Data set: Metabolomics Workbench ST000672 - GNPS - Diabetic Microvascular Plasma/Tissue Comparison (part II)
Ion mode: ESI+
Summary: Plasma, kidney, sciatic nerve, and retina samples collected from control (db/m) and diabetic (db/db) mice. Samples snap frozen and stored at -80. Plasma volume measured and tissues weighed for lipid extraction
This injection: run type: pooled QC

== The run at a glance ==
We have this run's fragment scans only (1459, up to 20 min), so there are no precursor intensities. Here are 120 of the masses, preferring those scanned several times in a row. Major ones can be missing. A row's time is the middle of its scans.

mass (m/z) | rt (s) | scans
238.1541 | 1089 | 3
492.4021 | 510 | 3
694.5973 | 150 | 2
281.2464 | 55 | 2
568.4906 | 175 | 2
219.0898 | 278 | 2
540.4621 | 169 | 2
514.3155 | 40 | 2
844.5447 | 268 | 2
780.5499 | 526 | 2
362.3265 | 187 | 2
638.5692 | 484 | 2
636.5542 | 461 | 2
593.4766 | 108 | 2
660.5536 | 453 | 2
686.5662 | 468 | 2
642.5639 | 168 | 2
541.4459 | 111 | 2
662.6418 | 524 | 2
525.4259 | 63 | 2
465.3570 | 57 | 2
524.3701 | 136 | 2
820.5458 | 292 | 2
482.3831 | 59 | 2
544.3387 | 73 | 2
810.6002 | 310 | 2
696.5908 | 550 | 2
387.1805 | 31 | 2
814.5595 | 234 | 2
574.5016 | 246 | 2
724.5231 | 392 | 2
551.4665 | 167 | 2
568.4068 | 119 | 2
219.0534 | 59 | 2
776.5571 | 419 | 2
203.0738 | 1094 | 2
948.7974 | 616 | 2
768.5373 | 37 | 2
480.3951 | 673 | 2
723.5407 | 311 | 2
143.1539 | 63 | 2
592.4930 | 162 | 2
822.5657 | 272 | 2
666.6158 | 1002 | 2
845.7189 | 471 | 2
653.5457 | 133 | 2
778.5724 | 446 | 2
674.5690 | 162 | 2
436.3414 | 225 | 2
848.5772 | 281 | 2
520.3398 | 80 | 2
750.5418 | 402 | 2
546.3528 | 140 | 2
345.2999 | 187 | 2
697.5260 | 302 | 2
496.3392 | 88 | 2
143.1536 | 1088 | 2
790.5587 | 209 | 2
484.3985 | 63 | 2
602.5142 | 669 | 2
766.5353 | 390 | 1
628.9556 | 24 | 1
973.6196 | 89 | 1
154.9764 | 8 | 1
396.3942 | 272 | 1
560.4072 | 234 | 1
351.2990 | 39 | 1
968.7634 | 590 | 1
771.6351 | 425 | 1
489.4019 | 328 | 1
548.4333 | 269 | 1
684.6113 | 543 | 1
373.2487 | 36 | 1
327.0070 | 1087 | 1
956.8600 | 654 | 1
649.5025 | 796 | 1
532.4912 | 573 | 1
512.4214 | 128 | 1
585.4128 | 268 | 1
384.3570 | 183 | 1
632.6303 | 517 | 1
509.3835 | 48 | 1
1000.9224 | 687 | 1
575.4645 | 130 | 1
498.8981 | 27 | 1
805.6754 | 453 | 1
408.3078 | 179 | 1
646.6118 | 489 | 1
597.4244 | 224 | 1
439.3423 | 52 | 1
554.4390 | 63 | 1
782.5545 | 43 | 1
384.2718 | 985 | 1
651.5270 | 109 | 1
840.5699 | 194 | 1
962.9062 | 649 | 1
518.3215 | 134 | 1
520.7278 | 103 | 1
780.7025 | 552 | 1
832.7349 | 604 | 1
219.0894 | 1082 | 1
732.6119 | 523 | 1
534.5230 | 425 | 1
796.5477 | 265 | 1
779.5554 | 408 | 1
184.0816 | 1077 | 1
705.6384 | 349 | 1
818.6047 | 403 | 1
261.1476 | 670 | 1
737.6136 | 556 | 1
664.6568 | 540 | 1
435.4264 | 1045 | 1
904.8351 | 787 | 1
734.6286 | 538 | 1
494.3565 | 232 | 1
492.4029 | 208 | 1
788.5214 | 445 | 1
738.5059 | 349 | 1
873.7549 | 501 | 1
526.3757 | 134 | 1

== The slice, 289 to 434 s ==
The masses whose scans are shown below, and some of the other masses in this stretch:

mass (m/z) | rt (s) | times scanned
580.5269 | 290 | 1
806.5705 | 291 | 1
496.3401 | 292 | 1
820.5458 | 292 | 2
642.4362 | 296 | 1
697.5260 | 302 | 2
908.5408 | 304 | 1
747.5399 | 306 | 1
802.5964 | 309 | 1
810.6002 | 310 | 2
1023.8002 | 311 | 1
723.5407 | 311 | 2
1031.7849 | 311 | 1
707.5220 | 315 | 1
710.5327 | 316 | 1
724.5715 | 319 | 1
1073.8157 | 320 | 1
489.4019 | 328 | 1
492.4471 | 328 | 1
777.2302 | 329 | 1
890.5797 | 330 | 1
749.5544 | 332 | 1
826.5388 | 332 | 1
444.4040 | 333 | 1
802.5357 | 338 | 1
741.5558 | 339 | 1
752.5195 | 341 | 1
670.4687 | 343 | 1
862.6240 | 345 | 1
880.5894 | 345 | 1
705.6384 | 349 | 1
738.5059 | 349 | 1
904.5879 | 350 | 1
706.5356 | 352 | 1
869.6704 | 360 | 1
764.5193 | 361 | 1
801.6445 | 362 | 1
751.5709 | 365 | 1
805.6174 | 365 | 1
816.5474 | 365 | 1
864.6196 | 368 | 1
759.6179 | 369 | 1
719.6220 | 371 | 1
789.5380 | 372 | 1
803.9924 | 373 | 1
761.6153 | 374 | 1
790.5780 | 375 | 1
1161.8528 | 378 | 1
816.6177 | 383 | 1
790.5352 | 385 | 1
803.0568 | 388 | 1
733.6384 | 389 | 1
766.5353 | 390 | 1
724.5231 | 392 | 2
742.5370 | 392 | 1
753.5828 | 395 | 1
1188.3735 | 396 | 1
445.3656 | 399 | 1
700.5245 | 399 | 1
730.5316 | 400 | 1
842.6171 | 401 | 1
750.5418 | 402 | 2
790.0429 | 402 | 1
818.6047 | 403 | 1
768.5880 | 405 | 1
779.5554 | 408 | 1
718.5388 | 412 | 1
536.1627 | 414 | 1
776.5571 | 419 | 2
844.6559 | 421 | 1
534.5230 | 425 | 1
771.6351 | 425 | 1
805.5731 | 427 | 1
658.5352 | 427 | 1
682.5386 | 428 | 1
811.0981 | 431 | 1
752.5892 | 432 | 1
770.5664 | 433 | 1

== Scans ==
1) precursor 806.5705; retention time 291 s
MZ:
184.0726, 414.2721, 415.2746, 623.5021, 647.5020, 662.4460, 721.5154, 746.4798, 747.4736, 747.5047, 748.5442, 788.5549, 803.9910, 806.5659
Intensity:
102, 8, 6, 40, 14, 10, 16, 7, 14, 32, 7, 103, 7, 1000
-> PC 38:6, C46H80NO8P, [M+H]+; phosphatidylcholine by its class-specific fragments. Only the total of carbons and double bonds is known.
Fragment ions:
- m/z 806.5659 C46H81NO8P+ (precursor)
- m/z 721.5154 C42H74O7P+ (C4H7NO lost)
- m/z 184.0726 C5H15NO4P+

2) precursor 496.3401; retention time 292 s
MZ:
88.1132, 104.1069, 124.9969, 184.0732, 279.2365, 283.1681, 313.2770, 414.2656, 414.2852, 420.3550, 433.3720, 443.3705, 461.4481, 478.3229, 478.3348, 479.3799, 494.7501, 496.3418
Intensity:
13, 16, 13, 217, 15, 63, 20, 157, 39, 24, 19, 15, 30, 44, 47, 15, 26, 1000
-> Level 3: LPC 16:0 | C24H50NO7P | [M+H]+.
Fragment ions:
- m/z 496.3418 C24H51NO7P+ (precursor)
- m/z 283.1681 C12H28O5P+
- m/z 184.0732 C5H15NO4P+
- m/z 104.1069 C5H14NO+
- m/z 88.1132 C5H14N+

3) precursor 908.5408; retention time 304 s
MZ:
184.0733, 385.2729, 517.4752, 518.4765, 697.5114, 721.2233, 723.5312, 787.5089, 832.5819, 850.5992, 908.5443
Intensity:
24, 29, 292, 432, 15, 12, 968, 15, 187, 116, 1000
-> [M+H]+ of PS 46:12, C52H78NO10P (rule-based lipid annotation).
Fragment ions:
- m/z 908.5443 C52H79NO10P+ (precursor)
- m/z 518.4765 C30H64NO5+

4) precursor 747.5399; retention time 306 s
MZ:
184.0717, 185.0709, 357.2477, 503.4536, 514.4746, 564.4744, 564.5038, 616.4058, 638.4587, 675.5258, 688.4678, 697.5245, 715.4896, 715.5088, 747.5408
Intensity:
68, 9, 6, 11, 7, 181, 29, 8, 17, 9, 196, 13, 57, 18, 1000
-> Likely formula C41H77N2O6P ([M+Na]+, ion C41H77N2NaO6P+). Estimated probability 0.96.
Fragment ions:
- m/z 747.5408 C41H77N2NaO6P+ (precursor)
- m/z 697.5245 C37H75N2NaO6P+ (C4H2 lost)
- m/z 688.4678 C38H68NNaO6P+ (C3H9N lost)
- m/z 638.4587 C36H65NO6P+
- m/z 503.4536 C30H60N2NaO2+

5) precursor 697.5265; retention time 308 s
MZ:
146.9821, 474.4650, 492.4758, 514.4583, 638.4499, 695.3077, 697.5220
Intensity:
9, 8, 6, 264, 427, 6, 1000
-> Lipid SM 32:1;O2 (C37H75N2O6P, [M+Na]+); chains and positions are not fixed. Estimated probability 0.96.
Fragment ions:
- m/z 697.5220 C37H75N2NaO6P+ (precursor)
- m/z 638.4499 C34H66NNaO6P+ (C3H9N lost)
- m/z 514.4583 C32H61NNaO2+

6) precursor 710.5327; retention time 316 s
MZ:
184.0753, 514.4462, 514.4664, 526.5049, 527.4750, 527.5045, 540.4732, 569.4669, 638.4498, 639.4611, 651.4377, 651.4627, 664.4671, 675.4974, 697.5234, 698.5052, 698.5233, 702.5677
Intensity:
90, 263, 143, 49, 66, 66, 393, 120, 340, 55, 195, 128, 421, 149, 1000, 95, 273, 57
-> Neutral losses: H2O + NH3 to 675.4974, C3H9N to 651.4627. Tentative formulas, best first: C37H77NO9P+ 0.14.

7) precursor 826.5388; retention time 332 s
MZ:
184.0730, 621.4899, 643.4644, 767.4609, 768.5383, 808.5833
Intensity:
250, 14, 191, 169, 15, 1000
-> Composition C46H78NNaO8P+; not identified further.

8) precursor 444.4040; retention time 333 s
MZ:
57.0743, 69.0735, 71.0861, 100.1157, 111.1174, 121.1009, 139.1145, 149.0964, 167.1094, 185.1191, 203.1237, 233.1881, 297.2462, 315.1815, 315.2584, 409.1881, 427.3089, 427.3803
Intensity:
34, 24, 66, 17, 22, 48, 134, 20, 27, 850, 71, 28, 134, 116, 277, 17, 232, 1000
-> Composition C26H54NO4+; not identified further. A better scan would help confirm this.

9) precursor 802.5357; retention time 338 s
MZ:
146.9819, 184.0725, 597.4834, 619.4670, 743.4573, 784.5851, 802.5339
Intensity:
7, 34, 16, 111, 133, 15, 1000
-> Ion formula probably C44H78NNaO8P+. Estimated probability 0.87.
Fragment ions:
- m/z 802.5339 C44H78NNaO8P+ (precursor)
- m/z 146.9819 C2H5NaO4P+

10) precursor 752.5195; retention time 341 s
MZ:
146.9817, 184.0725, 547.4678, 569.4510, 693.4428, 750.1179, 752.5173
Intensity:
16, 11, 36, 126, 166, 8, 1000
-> Composition C40H76NNaO8P+; not identified further.

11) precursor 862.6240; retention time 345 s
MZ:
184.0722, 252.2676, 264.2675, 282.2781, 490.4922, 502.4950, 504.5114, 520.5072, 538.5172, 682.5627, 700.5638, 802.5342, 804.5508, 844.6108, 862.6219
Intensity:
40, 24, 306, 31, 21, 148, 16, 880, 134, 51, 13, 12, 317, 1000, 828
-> A weak lead: Hex2Cer 34:1;O2, C46H87NO13, [M+H]+. Estimated probability 0.67.
Fragment ions:
- m/z 862.6219 C46H88NO13+ (precursor)
- m/z 844.6108 C46H86NO12+ (H2O lost)
- m/z 804.5508 C42H78NO13+ (C4H10 lost)
- m/z 682.5627 C40H76NO7+
- m/z 538.5172 C34H68NO3+
- m/z 520.5072 C34H66NO2+
- m/z 264.2675 C18H34N+

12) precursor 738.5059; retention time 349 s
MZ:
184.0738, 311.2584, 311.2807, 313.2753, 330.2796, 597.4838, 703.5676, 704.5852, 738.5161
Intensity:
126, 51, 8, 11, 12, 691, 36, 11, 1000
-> Composition C41H73NO8P+; not identified further.

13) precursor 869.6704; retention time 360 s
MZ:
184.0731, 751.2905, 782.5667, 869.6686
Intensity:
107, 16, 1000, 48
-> Likely formula C49H90NO8P ([M+NH4]+, ion C49H94N2O8P+). Estimated probability 0.80.
Fragment ions:
- m/z 869.6686 C49H94N2O8P+ (precursor)
- m/z 782.5667 C44H81NO8P+ (C5H13N lost)
- m/z 184.0731 C5H15NO4P+

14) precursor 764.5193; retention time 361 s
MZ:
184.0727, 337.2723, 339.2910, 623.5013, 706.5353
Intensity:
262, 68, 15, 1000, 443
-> Composition C43H75NO8P+; not identified further.

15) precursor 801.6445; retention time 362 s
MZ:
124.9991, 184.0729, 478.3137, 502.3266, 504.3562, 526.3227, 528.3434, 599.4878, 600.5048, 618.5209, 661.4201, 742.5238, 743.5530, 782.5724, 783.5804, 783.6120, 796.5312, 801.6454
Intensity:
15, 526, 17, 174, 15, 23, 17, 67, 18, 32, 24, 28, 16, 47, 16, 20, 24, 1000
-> Ion formula probably C45H90N2O7P+. Estimated probability 0.80.
Fragment ions:
- m/z 801.6454 C45H90N2O7P+ (precursor)
- m/z 618.5209 C35H73NO5P+
- m/z 184.0729 C5H15NO4P+

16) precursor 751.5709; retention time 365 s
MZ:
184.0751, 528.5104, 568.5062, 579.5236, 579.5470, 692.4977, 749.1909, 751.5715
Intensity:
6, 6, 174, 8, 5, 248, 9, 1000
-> Likely formula C41H81N2O6P ([M+Na]+, ion C41H81N2NaO6P+). Estimated probability 0.83. Class: Sphingolipids.
Fragment ions:
- m/z 751.5715 C41H81N2NaO6P+ (precursor)
- m/z 692.4977 C38H72NNaO6P+ (C3H9N lost)

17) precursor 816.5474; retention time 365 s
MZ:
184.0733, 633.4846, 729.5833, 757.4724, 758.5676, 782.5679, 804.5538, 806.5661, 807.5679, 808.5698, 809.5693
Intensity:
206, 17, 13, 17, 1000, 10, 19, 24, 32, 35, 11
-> Ion formula probably C45H80NNaO8P+.

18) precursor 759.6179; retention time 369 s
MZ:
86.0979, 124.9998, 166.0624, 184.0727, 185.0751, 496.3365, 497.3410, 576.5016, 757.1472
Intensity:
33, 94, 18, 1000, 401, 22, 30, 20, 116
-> A weak lead: SM 37:3;O2, C42H81N2O6P, [M+NH4]+. The selected precursor is its M+1 isotope peak. Estimated probability 0.66.

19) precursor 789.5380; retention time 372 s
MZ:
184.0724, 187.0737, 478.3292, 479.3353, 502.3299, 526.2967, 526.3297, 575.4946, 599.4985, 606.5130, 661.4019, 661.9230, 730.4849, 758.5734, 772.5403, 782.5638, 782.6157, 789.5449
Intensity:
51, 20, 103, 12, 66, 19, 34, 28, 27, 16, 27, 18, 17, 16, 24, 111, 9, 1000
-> Ion formula probably C41H78N2O10P+. Estimated probability 0.61.
Fragment ions:
- m/z 789.5449 C41H78N2O10P+ (precursor)
- m/z 772.5403 C41H77N2O9P+•
- m/z 526.3297 C28H49NO6P+
- m/z 502.3299 C26H49NO6P+
- m/z 478.3292 C24H49NO6P+
- m/z 187.0737 C5H16O5P+

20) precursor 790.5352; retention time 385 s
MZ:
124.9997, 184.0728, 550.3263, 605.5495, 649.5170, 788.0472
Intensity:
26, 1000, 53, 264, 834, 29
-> Ion formula probably C45H77NO8P+. Estimated probability 0.89. Class: Glycerophospholipids.
Fragment ions:
- m/z 605.5495 C39H73O4+
- m/z 184.0728 C5H15NO4P+

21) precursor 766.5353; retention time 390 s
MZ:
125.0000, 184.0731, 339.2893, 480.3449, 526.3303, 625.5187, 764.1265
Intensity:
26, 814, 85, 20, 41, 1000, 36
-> Composition C43H77NO8P+; not identified further.

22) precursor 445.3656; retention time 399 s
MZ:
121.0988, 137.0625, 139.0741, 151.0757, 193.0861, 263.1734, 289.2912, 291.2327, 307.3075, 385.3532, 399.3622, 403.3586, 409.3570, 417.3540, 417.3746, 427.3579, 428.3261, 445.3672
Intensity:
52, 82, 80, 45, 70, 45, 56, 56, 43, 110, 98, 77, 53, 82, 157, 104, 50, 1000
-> Composition C29H49O3+; not identified further.

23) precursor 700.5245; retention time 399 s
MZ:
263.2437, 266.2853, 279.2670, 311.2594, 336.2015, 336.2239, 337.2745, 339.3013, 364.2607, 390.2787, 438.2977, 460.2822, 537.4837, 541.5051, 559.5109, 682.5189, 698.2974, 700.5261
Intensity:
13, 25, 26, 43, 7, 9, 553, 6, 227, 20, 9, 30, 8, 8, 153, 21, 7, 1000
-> A weak lead: PE O-34:3, C39H74NO7P, [M+H]+. Estimated probability 0.58.
Fragment ions:
- m/z 700.5261 C39H75NO7P+ (precursor)
- m/z 559.5109 C37H67O3+
- m/z 460.2822 C23H43NO6P+
- m/z 364.2607 C18H39NO4P+
- m/z 337.2745 C21H37O3+
- m/z 311.2594 C19H35O3+
- m/z 266.2853 C18H36N+

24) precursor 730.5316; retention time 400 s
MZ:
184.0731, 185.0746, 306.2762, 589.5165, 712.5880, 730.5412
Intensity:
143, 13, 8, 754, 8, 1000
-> Ion formula probably C40H77NO8P+. A better scan would help confirm this. Estimated probability 0.76.
Fragment ions:
- m/z 730.5412 C40H77NO8P+ (precursor)
- m/z 589.5165 C38H69O4+
- m/z 184.0731 C5H15NO4P+

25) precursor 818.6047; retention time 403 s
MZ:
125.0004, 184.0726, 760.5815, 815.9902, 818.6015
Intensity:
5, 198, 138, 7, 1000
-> Likely formula C48H84NO7P ([M+H]+, ion C48H85NO7P+). Estimated probability 0.83.
Fragment ions:
- m/z 818.6015 C48H85NO7P+ (precursor)
- m/z 760.5815 C46H81O6P+•
- m/z 184.0726 C5H15NO4P+

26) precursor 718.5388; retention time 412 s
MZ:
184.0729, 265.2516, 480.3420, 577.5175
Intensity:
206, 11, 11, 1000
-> Ion formula probably C39H77NO8P+. Estimated probability 0.81. Class: Glycerophospholipids.
Fragment ions:
- m/z 577.5175 C37H69O4+
- m/z 184.0729 C5H15NO4P+

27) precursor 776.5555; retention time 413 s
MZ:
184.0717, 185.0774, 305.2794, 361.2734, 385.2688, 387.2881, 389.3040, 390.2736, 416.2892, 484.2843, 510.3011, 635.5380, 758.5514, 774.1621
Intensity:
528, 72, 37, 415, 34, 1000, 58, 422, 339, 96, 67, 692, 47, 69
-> Composition C45H79NO7P+; not identified further.

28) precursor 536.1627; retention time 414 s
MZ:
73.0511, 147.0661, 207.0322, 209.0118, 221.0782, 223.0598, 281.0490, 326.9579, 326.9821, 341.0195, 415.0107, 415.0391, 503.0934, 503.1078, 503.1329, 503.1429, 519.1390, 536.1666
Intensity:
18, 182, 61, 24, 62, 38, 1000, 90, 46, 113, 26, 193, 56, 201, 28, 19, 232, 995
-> Reads as siloxane background ion. Estimated probability 0.95.

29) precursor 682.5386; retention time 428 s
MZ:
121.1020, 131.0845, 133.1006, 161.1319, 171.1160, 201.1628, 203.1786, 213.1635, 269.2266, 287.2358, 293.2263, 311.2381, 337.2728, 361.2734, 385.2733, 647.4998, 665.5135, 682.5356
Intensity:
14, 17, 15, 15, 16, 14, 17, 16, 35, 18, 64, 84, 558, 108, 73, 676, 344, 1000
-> Neutral losses: NH3 to 665.5135. Tentative formulas, best first: C36H77NO8P+ 0.10.

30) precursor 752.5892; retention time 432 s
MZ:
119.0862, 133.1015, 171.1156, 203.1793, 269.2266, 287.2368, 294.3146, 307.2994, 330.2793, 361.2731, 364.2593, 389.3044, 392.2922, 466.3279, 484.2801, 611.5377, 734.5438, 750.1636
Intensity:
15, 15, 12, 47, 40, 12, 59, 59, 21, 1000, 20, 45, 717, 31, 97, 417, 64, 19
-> Tentative formulas, best first: C44H83NO6P+ 0.20; C42H84NNaO6P+ 0.14.

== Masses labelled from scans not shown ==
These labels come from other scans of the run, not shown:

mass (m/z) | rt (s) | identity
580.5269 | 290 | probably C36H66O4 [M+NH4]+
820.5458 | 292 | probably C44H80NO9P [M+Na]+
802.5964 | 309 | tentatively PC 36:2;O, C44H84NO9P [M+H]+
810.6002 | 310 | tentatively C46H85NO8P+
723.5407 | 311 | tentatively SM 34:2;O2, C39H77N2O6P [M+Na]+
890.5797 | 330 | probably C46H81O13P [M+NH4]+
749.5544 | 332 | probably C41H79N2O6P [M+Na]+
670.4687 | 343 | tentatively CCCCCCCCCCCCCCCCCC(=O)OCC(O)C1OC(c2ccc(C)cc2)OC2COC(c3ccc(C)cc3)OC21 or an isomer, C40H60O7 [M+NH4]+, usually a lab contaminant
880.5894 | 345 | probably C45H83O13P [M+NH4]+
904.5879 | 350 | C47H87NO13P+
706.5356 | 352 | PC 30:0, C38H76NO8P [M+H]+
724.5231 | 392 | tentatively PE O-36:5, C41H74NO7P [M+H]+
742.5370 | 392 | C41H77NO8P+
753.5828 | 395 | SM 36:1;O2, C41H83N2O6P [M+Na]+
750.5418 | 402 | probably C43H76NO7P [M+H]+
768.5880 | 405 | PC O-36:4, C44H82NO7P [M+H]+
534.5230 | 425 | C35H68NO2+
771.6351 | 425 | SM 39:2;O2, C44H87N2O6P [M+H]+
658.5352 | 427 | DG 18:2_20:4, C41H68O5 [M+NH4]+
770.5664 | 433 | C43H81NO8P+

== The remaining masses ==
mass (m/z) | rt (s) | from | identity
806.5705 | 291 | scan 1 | PC 38:6, C46H80NO8P [M+H]+
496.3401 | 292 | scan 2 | LPC 16:0, C24H50NO7P [M+H]+
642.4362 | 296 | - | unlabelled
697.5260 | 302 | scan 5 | SM 32:1;O2, C37H75N2O6P [M+Na]+
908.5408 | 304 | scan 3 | PS 46:12, C52H78NO10P [M+H]+
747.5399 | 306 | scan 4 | probably C41H77N2O6P [M+Na]+
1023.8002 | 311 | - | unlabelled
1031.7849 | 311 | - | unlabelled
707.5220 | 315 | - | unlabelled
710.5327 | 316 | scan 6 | unlabelled
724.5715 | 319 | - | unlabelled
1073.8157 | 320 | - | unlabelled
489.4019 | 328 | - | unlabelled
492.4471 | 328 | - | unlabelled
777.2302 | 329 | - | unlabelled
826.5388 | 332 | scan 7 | probably C46H78NNaO8P+
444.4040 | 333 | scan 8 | probably C26H54NO4+
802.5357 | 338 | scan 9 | tentatively C44H78NNaO8P+
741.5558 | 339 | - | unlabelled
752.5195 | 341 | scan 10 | probably C40H76NNaO8P+
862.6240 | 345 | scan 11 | tentatively Hex2Cer 34:1;O2, C46H87NO13 [M+H]+
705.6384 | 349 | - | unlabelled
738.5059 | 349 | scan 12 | probably C41H73NO8P+
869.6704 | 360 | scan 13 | probably C49H90NO8P [M+NH4]+
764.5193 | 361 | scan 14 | probably C43H75NO8P+
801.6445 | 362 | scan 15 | tentatively C45H90N2O7P+
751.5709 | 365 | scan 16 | probably C41H81N2O6P [M+Na]+
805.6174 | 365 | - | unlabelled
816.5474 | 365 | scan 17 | tentatively C45H80NNaO8P+
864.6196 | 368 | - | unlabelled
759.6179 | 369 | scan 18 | perhaps an isotope peak of C42H85N3O6P+
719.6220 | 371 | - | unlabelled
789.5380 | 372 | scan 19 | tentatively C41H78N2O10P+
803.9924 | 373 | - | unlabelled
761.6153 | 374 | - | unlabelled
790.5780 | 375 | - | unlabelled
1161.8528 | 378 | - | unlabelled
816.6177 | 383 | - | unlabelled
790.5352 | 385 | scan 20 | tentatively C45H77NO8P+
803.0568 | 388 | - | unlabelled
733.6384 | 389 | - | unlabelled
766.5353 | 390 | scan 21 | probably C43H77NO8P+
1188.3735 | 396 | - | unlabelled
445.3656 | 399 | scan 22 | probably C29H49O3+
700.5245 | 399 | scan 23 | tentatively PE O-34:3, C39H74NO7P [M+H]+
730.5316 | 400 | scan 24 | tentatively C40H77NO8P+
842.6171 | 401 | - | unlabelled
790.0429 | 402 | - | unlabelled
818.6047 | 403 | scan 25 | probably C48H84NO7P [M+H]+
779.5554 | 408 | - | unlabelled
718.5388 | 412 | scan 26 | tentatively C39H77NO8P+
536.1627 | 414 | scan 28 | probably a siloxane background ion
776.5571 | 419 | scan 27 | probably C45H79NO7P+
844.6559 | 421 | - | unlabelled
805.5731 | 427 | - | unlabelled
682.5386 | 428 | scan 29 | unlabelled
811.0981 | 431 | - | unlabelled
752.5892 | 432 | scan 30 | unlabelled